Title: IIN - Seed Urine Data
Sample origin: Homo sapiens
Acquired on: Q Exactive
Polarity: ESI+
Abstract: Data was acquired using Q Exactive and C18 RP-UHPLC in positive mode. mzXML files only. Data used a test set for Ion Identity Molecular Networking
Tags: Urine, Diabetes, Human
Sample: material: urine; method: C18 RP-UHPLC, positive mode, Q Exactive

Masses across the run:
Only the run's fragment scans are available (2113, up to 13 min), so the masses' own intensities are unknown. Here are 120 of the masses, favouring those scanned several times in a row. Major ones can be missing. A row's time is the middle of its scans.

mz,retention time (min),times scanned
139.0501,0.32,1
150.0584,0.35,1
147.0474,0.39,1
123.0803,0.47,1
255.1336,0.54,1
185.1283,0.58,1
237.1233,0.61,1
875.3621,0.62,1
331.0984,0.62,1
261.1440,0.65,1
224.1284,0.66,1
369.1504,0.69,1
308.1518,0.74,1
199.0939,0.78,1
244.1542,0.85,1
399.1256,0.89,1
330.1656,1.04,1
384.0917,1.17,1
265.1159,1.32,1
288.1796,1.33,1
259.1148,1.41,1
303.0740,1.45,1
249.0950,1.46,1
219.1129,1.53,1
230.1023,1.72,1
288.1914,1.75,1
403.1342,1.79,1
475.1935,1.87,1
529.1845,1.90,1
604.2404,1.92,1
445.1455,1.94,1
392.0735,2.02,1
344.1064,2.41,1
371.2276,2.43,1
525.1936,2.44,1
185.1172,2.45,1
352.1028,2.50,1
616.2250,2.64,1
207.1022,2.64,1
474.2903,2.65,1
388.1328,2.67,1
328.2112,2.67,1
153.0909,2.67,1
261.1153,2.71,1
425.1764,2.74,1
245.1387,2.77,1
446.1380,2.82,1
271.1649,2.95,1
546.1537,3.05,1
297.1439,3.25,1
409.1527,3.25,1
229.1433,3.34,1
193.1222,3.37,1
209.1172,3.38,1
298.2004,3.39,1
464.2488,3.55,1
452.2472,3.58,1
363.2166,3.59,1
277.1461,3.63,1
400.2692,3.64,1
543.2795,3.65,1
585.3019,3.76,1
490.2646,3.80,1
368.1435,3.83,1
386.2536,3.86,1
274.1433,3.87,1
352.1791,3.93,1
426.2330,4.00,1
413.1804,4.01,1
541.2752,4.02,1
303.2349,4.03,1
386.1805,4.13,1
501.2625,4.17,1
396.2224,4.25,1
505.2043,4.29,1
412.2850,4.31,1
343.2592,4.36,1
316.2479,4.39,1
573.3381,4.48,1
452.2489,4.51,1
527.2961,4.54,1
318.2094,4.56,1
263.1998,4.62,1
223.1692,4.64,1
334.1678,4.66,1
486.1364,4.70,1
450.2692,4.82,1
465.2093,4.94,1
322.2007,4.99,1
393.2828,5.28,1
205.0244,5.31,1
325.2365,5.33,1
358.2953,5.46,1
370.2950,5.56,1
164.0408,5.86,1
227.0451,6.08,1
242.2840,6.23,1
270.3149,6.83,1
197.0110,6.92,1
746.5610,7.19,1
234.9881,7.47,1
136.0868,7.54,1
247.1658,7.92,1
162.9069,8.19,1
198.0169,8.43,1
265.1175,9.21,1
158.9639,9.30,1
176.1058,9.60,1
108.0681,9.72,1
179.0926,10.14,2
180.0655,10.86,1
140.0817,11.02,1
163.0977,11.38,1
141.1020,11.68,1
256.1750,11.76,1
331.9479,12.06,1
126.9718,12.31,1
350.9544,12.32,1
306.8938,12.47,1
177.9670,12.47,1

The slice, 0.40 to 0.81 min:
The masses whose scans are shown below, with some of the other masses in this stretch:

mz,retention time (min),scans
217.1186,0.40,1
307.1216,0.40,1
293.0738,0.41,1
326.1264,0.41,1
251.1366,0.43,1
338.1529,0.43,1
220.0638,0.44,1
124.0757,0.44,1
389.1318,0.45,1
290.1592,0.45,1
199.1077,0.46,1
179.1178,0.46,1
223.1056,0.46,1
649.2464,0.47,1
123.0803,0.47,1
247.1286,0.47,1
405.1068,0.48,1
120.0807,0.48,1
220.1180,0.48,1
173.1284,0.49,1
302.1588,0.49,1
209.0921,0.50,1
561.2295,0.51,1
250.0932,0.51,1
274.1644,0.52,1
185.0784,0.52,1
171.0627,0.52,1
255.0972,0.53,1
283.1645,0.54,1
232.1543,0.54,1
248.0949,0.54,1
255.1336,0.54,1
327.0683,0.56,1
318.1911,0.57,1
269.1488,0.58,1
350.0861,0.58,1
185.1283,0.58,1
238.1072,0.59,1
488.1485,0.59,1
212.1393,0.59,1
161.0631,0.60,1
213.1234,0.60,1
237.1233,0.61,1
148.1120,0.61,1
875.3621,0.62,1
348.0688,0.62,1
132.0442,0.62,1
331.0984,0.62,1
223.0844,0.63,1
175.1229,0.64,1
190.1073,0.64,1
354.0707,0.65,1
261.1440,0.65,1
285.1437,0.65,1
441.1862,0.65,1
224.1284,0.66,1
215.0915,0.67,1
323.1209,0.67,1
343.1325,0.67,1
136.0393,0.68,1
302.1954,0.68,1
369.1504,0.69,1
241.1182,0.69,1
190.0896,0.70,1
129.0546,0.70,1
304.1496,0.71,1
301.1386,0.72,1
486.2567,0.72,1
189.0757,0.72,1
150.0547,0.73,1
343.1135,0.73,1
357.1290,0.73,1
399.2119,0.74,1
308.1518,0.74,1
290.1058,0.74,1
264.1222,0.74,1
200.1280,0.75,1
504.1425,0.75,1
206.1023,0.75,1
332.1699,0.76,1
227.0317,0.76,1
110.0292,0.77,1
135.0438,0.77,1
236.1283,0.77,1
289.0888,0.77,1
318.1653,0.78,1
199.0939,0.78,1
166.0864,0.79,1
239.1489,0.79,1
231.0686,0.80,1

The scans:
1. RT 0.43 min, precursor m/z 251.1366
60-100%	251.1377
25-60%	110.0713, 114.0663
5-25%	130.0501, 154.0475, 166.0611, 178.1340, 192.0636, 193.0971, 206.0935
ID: Best ion formula, uncertain: C11H20N2NaO3+. Another ion of the same compound would help confirm this.

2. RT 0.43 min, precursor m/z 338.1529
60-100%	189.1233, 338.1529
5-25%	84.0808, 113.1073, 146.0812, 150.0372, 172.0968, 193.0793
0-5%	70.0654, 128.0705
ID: Likely formula C16H23N3O3S ([M+H]+, ion C16H24N3O3S+).
Peak assignments: 338.1529 C16H24N3O3S+ precursor; 193.0793 C10H13N2S+; 189.1233 C8H17N2O3+; 172.0968 C8H14NO3+; 150.0372 C8H8NS+; 146.0812 C6H12NO3+; 113.1073 C6H13N2+; 84.0808 C5H10N+; 70.0654 C4H8N+

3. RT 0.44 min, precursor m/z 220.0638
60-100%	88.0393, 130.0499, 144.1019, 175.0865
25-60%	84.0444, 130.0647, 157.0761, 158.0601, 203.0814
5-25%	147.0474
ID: Likely formula C8H13NO4S ([M+H]+, ion C8H14NO4S+). Class: Carboxylic acids and derivatives.
Peak assignments: 147.0474 C6H11O2S+ loss of C2H3NO2; 144.1019 C7H14NO2+ loss of CO2S; 130.0499 C5H8NO3+ loss of C3H6OS; 88.0393 C3H6NO2+; 84.0444 C4H6NO+
Ranked candidates for C8H13NO4S [M+H]+: N-acetyl-S-(1Z)-propenyl-cysteine-sulfoxide, CC=CS(=O)CC(NC(C)=O)C(=O)O (0.19); not listed (0.81)

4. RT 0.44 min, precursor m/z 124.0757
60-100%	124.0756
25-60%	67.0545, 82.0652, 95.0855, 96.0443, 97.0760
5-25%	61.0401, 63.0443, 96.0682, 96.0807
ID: Likely formula C7H9NO ([M+H]+, ion C7H10NO+).
Peak assignments: 124.0756 C7H10NO+ precursor; 96.0807 C6H10N+ loss of CO; 96.0443 C5H6NO+ loss of C2H4; 82.0652 C5H8N+ loss of C2H2O; 67.0545 C5H7+ loss of C2H3NO

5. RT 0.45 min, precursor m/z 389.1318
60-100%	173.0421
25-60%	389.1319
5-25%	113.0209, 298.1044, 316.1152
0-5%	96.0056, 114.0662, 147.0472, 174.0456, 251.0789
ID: Likely formula C17H22N2O7 ([M+Na]+, ion C17H22N2NaO7+).
Peak assignments: 389.1319 C17H22N2NaO7+ precursor; 316.1152 C15H19NNaO5+ loss of C2H3NO2; 298.1044 C15H17NNaO4+ loss of C2H5NO3; 173.0421 C5H10NaO5+; 113.0209 C3H6NaO3+
Ranked candidates for C17H22N2O7 [M+Na]+: O=C(O)C1Cc2c([nH]c3ccccc23)C(C(O)C(O)C(O)C(O)CO)N1 (0.49); Tryptophan 2-C-mannoside, NC(Cc1c(C2OC(CO)C(O)C(O)C2O)[nH]c2ccccc12)C(=O)O (0.15); CCC(O)C(O)(O)C(O)(O)C1NC(C(=O)O)Cc2c1[nH]c1ccccc21 (0.04); not listed (0.32)

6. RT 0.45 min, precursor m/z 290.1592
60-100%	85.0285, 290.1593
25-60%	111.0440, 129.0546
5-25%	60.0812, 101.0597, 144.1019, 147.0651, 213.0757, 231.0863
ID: Fragments are those of a acylcarnitine. Mass fits CAR 6:1;O2, C13H23NO6, as [M+H]+. Only the carbons, unsaturation and extra oxygens of the chain are known.
Peak assignments: 290.1593 C13H24NO6+ precursor; 231.0863 C10H15O6+ loss of C3H9N; 213.0757 C10H13O5+; 147.0651 C6H11O4+; 144.1019 C7H14NO2+; 129.0546 C6H9O3+; 111.0440 C6H7O2+; 101.0597 C5H9O2+; 85.0285 C4H5O2+; 60.0812 C3H10N+

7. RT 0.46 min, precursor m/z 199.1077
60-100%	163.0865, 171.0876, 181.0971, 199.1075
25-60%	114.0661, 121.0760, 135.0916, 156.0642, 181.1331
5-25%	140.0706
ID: Likely formula C9H14N2O3 ([M+H]+, ion C9H15N2O3+).
Peak assignments: 199.1075 C9H15N2O3+ precursor; 181.0971 C9H13N2O2+ loss of H2O; 163.0865 C9H11N2O+ loss of 2 H2O; 140.0706 C7H10NO2+ loss of C2H5NO; 135.0916 C8H11N2+ loss of CH2O2 + H2O; 121.0760 C7H9N2+ loss of C2H6O3
Ranked candidates for C9H14N2O3 [M+H]+: 2-Methyl-3-(2',3',4'-trihydroxybutyl)pyrazine, Cc1nccnc1CC(O)C(O)CO (0.26); 4-(6-methylpyrazin-2-yl)butane-1,2,3-triol, Cc1cncc(CC(O)C(O)CO)n1 (0.13); not listed (0.61)

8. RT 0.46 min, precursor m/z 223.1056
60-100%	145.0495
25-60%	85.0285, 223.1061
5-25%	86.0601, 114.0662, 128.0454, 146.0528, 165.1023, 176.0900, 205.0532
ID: Low-mass fragments fit 114.0662 C4H8N3O+, 86.0601 C4H8NO+, 85.0285 C4H5O2+.

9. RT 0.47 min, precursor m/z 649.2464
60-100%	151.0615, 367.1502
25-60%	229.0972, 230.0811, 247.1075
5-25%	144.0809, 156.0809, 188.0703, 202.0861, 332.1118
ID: Low-mass fragments fit 156.0809 C11H10N+, 151.0615 C6H7N4O+, 144.0809 C10H10N+.

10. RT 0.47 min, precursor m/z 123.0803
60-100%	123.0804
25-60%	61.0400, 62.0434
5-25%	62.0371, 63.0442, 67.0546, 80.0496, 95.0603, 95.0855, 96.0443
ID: Composition C8H11O+; not identified further.

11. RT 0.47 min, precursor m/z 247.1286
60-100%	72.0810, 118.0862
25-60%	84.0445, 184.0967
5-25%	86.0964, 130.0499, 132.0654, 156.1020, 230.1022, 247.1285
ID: [M+H]+ of C10H18N2O5; best candidate, uncertain: gamma-glutamylvaline, CC(C)C(NC(=O)CCC(N)C(=O)O)C(=O)O. Class: Carboxylic acids and derivatives.
Peak assignments: 247.1285 C10H19N2O5+ precursor; 230.1022 C10H16NO5+ loss of NH3; 184.0967 C9H14NO3+ loss of CH5NO2; 156.1020 C8H14NO2+ loss of C2H5NO3; 132.0654 C5H10NO3+; 130.0499 C5H8NO3+; 118.0862 C5H12NO2+; 86.0964 C5H12N+; 84.0445 C4H6NO+; 72.0810 C4H10N+
Ranked candidates for C10H18N2O5 [M+H]+: gamma-glutamylvaline, CC(C)C(NC(=O)CCC(N)C(=O)O)C(=O)O (0.70); 2-amino-5-[[(1S)-1-carboxybutyl]amino]-5-oxopentanoic acid, CCCC(NC(=O)CCC(N)C(=O)O)C(=O)O (0.04); not listed (0.26)

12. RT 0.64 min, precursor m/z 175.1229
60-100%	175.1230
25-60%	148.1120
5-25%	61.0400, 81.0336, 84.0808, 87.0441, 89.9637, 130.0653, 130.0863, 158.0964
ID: Composition C11H15N2+; not identified further. Possibly formed in the source.
Peak assignments: 175.1230 C11H15N2+ precursor; 158.0964 C11H12N+ loss of NH3; 148.1120 C10H14N+ loss of HCN; 130.0653 C9H8N+ loss of C2H7N; 84.0808 C5H10N+ loss of C6H5N

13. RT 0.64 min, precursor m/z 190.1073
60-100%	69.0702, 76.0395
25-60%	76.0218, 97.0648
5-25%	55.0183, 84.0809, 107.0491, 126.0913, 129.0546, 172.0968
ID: Composition C8H16NO4+; not identified further. Class: Carboxylic acids and derivatives.
Peak assignments: 172.0968 C8H14NO3+ loss of H2O; 129.0546 C6H9O3+ loss of C2H7NO; 126.0913 C7H12NO+ loss of CH2O2 + H2O; 107.0491 C7H7O+; 97.0648 C6H9O+ loss of C2H7NO3; 84.0809 C5H10N+; 76.0395 C2H6NO2+; 69.0702 C5H9+; 55.0183 C3H3O+

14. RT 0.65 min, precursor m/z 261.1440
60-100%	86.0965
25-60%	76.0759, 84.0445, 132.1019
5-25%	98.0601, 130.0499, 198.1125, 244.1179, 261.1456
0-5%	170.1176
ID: C11H20N2O5, seen as [M+H]+. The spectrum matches gamma-Glutamylleucine, CC(C)CC(NC(=O)CCC(N)C(=O)O)C(=O)O (MSI level 2). Stereochemistry is not determined.
Peak assignments: 261.1456 C11H21N2O5+ precursor; 244.1179 C11H18NO5+ loss of NH3; 198.1125 C10H16NO3+ loss of CH5NO2; 170.1176 C9H16NO2+ loss of C2H5NO3; 132.1019 C6H14NO2+; 130.0499 C5H8NO3+; 86.0965 C5H12N+; 84.0445 C4H6NO+

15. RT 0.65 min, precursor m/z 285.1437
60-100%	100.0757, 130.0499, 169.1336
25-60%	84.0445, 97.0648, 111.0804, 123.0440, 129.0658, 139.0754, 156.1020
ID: Best ion formula, uncertain: C13H21N2O5+.
Peak assignments: 169.1336 C9H17N2O+; 156.1020 C8H14NO2+; 139.0754 C8H11O2+; 130.0499 C5H8NO3+; 129.0658 C5H9N2O2+; 123.0440 C7H7O2+; 111.0804 C7H11O+; 100.0757 C5H10NO+; 97.0648 C6H9O+; 84.0445 C4H6NO+

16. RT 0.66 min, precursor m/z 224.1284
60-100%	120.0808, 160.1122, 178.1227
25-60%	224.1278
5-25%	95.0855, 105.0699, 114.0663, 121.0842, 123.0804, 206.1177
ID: Composition C12H18NO3+; not identified further. Class: Carboxylic acids and derivatives.
Peak assignments: 224.1278 C12H18NO3+ precursor; 206.1177 C12H16NO2+ loss of H2O; 178.1227 C11H16NO+ loss of CH2O2; 160.1122 C11H14N+ loss of CH2O2 + H2O; 123.0804 C8H11O+; 120.0808 C8H10N+; 105.0699 C8H9+; 95.0855 C7H11+

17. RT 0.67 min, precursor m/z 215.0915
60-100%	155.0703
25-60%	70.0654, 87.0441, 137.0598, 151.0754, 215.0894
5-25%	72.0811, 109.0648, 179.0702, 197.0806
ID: Level 4: C10H14O5 | [M+H]+.
Peak assignments: 215.0894 C10H15O5+ precursor; 197.0806 C10H13O4+ loss of H2O; 179.0702 C10H11O3+ loss of 2 H2O; 155.0703 C8H11O3+ loss of C2H4O2; 151.0754 C9H11O2+ loss of CH2O2 + H2O; 137.0598 C8H9O2+ loss of C2H6O3; 109.0648 C7H9O+; 87.0441 C4H7O2+

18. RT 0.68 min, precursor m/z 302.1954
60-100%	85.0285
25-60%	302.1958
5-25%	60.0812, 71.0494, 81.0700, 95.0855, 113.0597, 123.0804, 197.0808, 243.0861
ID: Fragments are those of a acylcarnitine. Mass fits CAR 8:1;O, C15H27NO5, as [M+H]+. The places of the oxygens and of any double bond are not determined.
Peak assignments: 302.1958 C15H28NO5+ precursor; 123.0804 C8H11O+; 113.0597 C6H9O2+; 95.0855 C7H11+; 85.0285 C4H5O2+; 81.0700 C6H9+; 71.0494 C4H7O+; 60.0812 C3H10N+

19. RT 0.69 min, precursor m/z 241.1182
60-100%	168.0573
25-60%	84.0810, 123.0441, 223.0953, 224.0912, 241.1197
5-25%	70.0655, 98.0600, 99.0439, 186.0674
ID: Best ion formula, uncertain: C11H17N2O4+.
Peak assignments: 241.1197 C11H17N2O4+ precursor; 224.0912 C11H14NO4+ loss of NH3; 123.0441 C7H7O2+; 99.0439 C5H7O2+; 98.0600 C5H8NO+; 84.0810 C5H10N+; 70.0655 C4H8N+

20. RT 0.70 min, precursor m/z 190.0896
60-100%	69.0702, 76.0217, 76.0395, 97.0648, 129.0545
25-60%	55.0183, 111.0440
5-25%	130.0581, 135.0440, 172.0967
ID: Best ion formula, uncertain: C8H16NO2S+.
Peak assignments: 111.0440 C6H7O2+; 97.0648 C6H9O+ loss of C2H7NOS; 76.0395 C2H6NO2+; 76.0217 C2H6NS+; 69.0702 C5H9+; 55.0183 C3H3O+

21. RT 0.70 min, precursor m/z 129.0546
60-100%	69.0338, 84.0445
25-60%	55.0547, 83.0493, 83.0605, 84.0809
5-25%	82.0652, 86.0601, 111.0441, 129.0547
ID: Losses from the precursor: H2O to 111.0441, CH2O2 to 83.0493, C2H4O2 to 69.0338, C2H2O3 to 55.0547. Low-mass fragments fit 111.0441 C6H7O2+, 84.0445 C4H6NO+, 83.0605 C4H7N2+, 83.0493 C5H7O+, 69.0338 C4H5O+, 55.0547 C4H7+. Possible markers: 84.0445 (glutamate or glutamine fragment).

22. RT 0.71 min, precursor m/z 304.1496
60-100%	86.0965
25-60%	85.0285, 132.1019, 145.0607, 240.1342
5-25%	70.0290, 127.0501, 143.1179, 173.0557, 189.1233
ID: Likely formula C12H21N3O6 ([M+H]+, ion C12H22N3O6+).
Peak assignments: 240.1342 C11H18N3O3+ loss of CH2O2 + H2O; 189.1233 C8H17N2O3+; 173.0557 C6H9N2O4+; 145.0607 C5H9N2O3+; 143.1179 C7H15N2O+; 132.1019 C6H14NO2+; 127.0501 C5H7N2O2+; 86.0965 C5H12N+; 85.0285 C4H5O2+; 70.0290 C3H4NO+

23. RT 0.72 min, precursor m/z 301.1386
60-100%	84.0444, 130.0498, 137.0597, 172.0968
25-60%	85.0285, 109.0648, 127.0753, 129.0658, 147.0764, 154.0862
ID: Likely formula C13H20N2O6 ([M+H]+, ion C13H21N2O6+).
Peak assignments: 172.0968 C8H14NO3+; 154.0862 C8H12NO2+; 147.0764 C5H11N2O3+; 137.0597 C8H9O2+; 130.0498 C5H8NO3+; 129.0658 C5H9N2O2+; 127.0753 C7H11O2+; 109.0648 C7H9O+; 85.0285 C4H5O2+; 84.0444 C4H6NO+

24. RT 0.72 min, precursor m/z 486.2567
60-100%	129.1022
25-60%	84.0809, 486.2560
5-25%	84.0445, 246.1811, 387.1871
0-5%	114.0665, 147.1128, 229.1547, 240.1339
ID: Composition C21H36N5O8+; not identified further.
Peak assignments: 486.2560 C21H36N5O8+ precursor; 387.1871 C16H27N4O7+ loss of C5H9NO; 246.1811 C11H24N3O3+; 240.1339 C11H18N3O3+; 229.1547 C11H21N2O3+; 129.1022 C6H13N2O+; 114.0665 C4H8N3O+; 84.0809 C5H10N+; 84.0445 C4H6NO+

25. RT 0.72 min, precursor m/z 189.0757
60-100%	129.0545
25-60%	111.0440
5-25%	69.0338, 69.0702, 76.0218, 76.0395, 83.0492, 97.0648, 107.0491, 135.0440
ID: Composition C8H13O5+; not identified further.
Peak assignments: 135.0440 C8H7O2+ loss of 3 H2O; 129.0545 C6H9O3+ loss of C2H4O2; 111.0440 C6H7O2+ loss of C2H6O3; 107.0491 C7H7O+; 97.0648 C6H9O+ loss of C2H4O4; 83.0492 C5H7O+; 69.0702 C5H9+; 69.0338 C4H5O+

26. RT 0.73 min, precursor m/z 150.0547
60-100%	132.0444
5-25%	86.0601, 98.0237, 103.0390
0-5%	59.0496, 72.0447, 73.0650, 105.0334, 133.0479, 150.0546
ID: Composition C8H8NO2+; not identified further.
Peak assignments: 150.0546 C8H8NO2+ precursor; 132.0444 C8H6NO+ loss of H2O; 105.0334 C7H5O+ loss of CH3NO; 98.0237 C4H4NO2+ loss of C4H4

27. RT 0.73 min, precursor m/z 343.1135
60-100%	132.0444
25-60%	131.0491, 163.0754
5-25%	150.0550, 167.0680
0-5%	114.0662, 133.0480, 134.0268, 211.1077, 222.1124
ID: Likely formula C14H15NO8 ([M+NH4]+, ion C14H19N2O8+).
Peak assignments: 222.1124 C12H16NO3+; 211.1077 C10H15N2O3+; 163.0754 C10H11O2+; 150.0550 C8H8NO2+; 132.0444 C8H6NO+; 131.0491 C9H7O+
Ranked candidates for C14H15NO8 [M+NH4]+: O=C1Nc2ccccc2C1OC1OC(C(=O)O)C(O)C(O)C1O (in silico) (0.15); not listed (0.85)

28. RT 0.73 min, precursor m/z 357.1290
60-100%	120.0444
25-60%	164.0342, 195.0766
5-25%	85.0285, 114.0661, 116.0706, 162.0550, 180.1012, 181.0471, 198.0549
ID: Likely formula C15H20N2O8 ([M+H]+, ion C15H21N2O8+).
Peak assignments: 198.0549 C12H8NO2+; 195.0766 C9H11N2O3+; 180.1012 C10H14NO2+; 164.0342 C8H6NO3+; 162.0550 C9H8NO2+; 120.0444 C7H6NO+; 116.0706 C5H10NO2+; 85.0285 C4H5O2+
Ranked candidates for C15H20N2O8 [M+H]+: O=C(O)CNC(=O)c1ccccc1NC1OC(CO)C(O)C(O)C1O (in silico) (0.13); O=C(O)CNC(=O)c1ccc(NC2OC(CO)C(O)C(O)C2O)cc1 (in silico) (0.03); not listed (0.84)

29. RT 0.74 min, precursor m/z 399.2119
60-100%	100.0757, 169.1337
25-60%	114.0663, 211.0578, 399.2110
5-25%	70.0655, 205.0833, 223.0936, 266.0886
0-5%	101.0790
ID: Low-mass fragments fit 169.1337 C9H17N2O+, 114.0663 C4H8N3O+, 100.0757 C5H10NO+, 70.0655 C4H8N+.

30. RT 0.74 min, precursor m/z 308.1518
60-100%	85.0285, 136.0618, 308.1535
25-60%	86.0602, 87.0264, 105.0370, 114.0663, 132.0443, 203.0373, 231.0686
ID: Low-mass fragments fit 136.0618 C5H6N5+, 114.0663 C4H8N3O+, 86.0602 C4H8NO+, 85.0285 C4H5O2+. Possible markers: 136.0618 (protonated adenine).

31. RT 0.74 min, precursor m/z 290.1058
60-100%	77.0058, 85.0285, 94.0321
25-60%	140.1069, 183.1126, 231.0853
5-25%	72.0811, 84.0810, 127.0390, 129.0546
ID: Low-mass fragments fit 140.1069 C8H14NO+, 129.0546 C6H9O3+, 127.0390 C6H7O3+, 85.0285 C4H5O2+, 84.0810 C5H10N+, 72.0811 C4H10N+. Possible markers: 84.0810 (lysine or pipecolate immonium). Ranked ion formulas (unconfirmed): C12H20NO5S+ 0.15.

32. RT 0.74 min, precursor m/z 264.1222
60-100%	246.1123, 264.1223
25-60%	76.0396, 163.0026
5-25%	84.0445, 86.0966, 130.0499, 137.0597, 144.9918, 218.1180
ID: Best ion formula, uncertain: C14H18NO4+. This scan alone may not settle the call.
Peak assignments: 264.1223 C14H18NO4+ precursor; 246.1123 C14H16NO3+ loss of H2O; 218.1180 C13H16NO2+ loss of CH2O2; 137.0597 C8H9O2+; 130.0499 C5H8NO3+; 86.0966 C5H12N+; 84.0445 C4H6NO+; 76.0396 C2H6NO2+

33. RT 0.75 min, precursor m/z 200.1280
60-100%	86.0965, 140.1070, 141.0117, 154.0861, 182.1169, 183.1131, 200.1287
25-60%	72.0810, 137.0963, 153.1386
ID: Composition C10H18NO3+; not identified further.
Peak assignments: 200.1287 C10H18NO3+ precursor; 182.1169 C10H16NO2+ loss of H2O; 154.0861 C8H12NO2+ loss of C2H6O; 140.1070 C8H14NO+ loss of C2H4O2; 137.0963 C9H13O+ loss of CH5NO2; 86.0965 C5H12N+; 72.0810 C4H10N+

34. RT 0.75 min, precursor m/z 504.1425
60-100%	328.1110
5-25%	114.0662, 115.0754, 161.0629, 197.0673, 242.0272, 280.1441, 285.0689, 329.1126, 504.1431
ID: Losses from the precursor: C6H8O6 to 328.1110. Low-mass fragments fit 115.0754 C6H11O2+, 114.0662 C4H8N3O+. Ranked ion formulas (unconfirmed): C23H26N3O8S+ 0.15.

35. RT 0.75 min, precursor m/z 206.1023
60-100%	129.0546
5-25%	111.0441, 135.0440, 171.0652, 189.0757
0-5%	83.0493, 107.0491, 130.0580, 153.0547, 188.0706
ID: Composition C8H16NO5+; not identified further.
Peak assignments: 189.0757 C8H13O5+ loss of NH3; 171.0652 C8H11O4+ loss of H2O + NH3; 135.0440 C8H7O2+; 129.0546 C6H9O3+ loss of C2H7NO2; 111.0441 C6H7O2+

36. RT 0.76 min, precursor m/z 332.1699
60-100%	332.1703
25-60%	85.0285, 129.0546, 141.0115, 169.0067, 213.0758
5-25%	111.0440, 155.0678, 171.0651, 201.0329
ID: Likely formula C15H25NO7 ([M+H]+, ion C15H26NO7+).
Peak assignments: 332.1703 C15H26NO7+ precursor; 213.0758 C10H13O5+; 171.0651 C8H11O4+; 129.0546 C6H9O3+; 111.0440 C6H7O2+; 85.0285 C4H5O2+

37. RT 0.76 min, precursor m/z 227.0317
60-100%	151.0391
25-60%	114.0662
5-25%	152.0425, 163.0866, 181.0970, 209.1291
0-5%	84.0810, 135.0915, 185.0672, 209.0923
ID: Likely formula C8H12O5 ([M+K]+, ion C8H12KO5+). Another ion of the same compound would help confirm this.
Peak assignments: 151.0391 C8H7O3+

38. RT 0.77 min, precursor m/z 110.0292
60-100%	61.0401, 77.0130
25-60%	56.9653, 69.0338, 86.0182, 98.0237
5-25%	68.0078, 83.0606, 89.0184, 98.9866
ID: Unknown.

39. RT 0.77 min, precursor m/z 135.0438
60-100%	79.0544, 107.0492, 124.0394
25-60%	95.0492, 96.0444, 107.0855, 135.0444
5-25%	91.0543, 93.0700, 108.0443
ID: Composition C8H7O2+; not identified further.

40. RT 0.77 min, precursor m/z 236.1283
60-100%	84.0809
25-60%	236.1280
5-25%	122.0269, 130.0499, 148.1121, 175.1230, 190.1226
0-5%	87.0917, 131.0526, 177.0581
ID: Likely formula C13H17NO3 ([M+H]+, ion C13H18NO3+).
Peak assignments: 236.1280 C13H18NO3+ precursor; 190.1226 C12H16NO+ loss of CH2O2; 148.1121 C10H14N+ loss of C3H4O3; 130.0499 C5H8NO3+; 84.0809 C5H10N+

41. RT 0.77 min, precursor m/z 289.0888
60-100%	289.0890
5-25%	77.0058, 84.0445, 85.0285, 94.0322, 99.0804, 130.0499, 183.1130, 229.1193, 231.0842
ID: Low-mass fragments fit 99.0804 C6H11O+, 85.0285 C4H5O2+, 84.0445 C4H6NO+. Possible markers: 84.0445 (glutamate or glutamine fragment).

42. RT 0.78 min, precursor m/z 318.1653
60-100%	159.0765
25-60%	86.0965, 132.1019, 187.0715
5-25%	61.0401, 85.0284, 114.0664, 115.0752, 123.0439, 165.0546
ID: Likely formula C13H23N3O6 ([M+H]+, ion C13H24N3O6+).
Peak assignments: 187.0715 C7H11N2O4+; 165.0546 C9H9O3+; 159.0765 C6H11N2O3+; 132.1019 C6H14NO2+; 123.0439 C7H7O2+; 115.0752 C6H11O2+; 114.0664 C4H8N3O+; 86.0965 C5H12N+; 85.0284 C4H5O2+

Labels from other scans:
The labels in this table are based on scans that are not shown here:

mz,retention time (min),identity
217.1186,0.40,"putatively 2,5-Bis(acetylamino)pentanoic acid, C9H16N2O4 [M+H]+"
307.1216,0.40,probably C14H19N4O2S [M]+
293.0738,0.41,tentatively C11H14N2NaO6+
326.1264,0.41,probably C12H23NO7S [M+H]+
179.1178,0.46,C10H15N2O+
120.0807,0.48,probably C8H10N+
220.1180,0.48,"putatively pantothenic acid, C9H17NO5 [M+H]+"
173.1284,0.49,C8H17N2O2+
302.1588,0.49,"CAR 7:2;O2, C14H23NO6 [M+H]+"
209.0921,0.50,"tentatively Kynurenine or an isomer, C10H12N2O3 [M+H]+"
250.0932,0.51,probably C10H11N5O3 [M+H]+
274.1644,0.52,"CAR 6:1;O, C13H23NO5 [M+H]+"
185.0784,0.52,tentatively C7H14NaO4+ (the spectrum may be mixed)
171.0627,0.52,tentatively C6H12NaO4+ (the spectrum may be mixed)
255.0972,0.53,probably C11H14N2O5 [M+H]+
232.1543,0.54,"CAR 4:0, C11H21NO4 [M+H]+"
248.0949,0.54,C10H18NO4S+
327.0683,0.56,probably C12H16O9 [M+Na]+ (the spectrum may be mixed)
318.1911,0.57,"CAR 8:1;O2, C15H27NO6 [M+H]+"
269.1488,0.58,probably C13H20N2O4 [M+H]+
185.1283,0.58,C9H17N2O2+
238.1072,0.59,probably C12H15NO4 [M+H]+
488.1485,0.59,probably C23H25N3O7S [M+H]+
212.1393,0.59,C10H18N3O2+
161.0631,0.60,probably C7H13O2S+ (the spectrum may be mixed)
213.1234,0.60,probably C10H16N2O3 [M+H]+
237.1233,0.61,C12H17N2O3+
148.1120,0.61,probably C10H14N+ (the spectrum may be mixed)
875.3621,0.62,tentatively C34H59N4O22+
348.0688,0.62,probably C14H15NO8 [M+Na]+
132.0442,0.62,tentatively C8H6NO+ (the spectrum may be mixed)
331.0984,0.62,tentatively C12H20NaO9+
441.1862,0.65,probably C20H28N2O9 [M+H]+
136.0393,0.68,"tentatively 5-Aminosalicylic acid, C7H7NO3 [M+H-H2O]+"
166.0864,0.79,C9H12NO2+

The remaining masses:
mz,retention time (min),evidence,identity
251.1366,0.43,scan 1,tentatively C11H20N2NaO3+
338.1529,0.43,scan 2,probably C16H23N3O3S [M+H]+
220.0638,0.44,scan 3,probably C8H13NO4S [M+H]+
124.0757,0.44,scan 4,probably C7H9NO [M+H]+
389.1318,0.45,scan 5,probably C17H22N2O7 [M+Na]+
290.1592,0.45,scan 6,"CAR 6:1;O2, C13H23NO6 [M+H]+"
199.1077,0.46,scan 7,probably C9H14N2O3 [M+H]+
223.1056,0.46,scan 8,unknown
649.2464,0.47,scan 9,unknown
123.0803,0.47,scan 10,probably C8H11O+
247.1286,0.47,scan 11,"tentatively gamma-glutamylvaline, C10H18N2O5 [M+H]+"
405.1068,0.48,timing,probably [M+K]+ of the molecule that gives 389.1318 (C17H22N2O7)
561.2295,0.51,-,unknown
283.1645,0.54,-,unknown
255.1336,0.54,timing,probably [M+NH4]+ of the molecule that gives 238.1072 (C12H15NO4)
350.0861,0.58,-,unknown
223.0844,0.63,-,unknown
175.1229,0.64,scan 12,C11H15N2+
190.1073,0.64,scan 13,C8H16NO4+
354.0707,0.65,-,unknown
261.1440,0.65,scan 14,"putatively gamma-Glutamylleucine or an isomer, C11H20N2O5 [M+H]+"
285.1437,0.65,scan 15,tentatively C13H21N2O5+
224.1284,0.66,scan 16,C12H18NO3+
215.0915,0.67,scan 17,probably C10H14O5 [M+H]+
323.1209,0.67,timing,probably [M+Na]+ of the molecule that gives 301.1386 (C13H20N2O6)
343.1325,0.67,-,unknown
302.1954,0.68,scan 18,"CAR 8:1;O, C15H27NO5 [M+H]+"
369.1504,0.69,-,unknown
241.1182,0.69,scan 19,tentatively C11H17N2O4+
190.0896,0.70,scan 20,tentatively C8H16NO2S+
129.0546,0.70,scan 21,unknown
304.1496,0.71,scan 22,probably C12H21N3O6 [M+H]+
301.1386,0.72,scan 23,probably C13H20N2O6 [M+H]+
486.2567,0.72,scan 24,C21H36N5O8+
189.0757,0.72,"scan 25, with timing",probably [M+H]+ of the molecule that gives 227.0317 (C8H12O5)
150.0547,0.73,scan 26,C8H8NO2+
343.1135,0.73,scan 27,probably C14H15NO8 [M+NH4]+
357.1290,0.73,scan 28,probably C15H20N2O8 [M+H]+
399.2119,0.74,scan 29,unknown
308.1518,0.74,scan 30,unknown
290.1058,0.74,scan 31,unknown
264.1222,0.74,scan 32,tentatively C14H18NO4+
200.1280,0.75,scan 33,C10H18NO3+
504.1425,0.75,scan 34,unknown
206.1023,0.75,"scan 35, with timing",probably [M+NH4]+ of the molecule that gives 227.0317 (C8H12O5)
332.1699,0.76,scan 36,probably C15H25NO7 [M+H]+
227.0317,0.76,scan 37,probably C8H12O5 [M+K]+
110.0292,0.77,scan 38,unknown
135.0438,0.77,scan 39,probably C8H7O2+
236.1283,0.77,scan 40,probably C13H17NO3 [M+H]+
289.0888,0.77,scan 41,unknown
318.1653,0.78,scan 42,probably C13H23N3O6 [M+H]+
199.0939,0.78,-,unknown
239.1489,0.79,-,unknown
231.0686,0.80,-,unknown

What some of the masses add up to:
- At 0.45 min, 2 masses probably come from one molecule, C17H22N2O7: 389.1318 [M+Na]+ and 405.1068 [M+K]+.
- At 0.59 min, 2 masses probably come from one molecule, C12H15NO4: 238.1072 [M+H]+ and 255.1336 [M+NH4]+.
- At 0.72 min, 2 masses probably come from one molecule, C13H20N2O6: 301.1386 [M+H]+ and 323.1209 [M+Na]+.
- At 0.76 min, 3 masses probably come from one molecule, C8H12O5: 227.0317 [M+K]+, 189.0757 [M+H]+ and 206.1023 [M+NH4]+.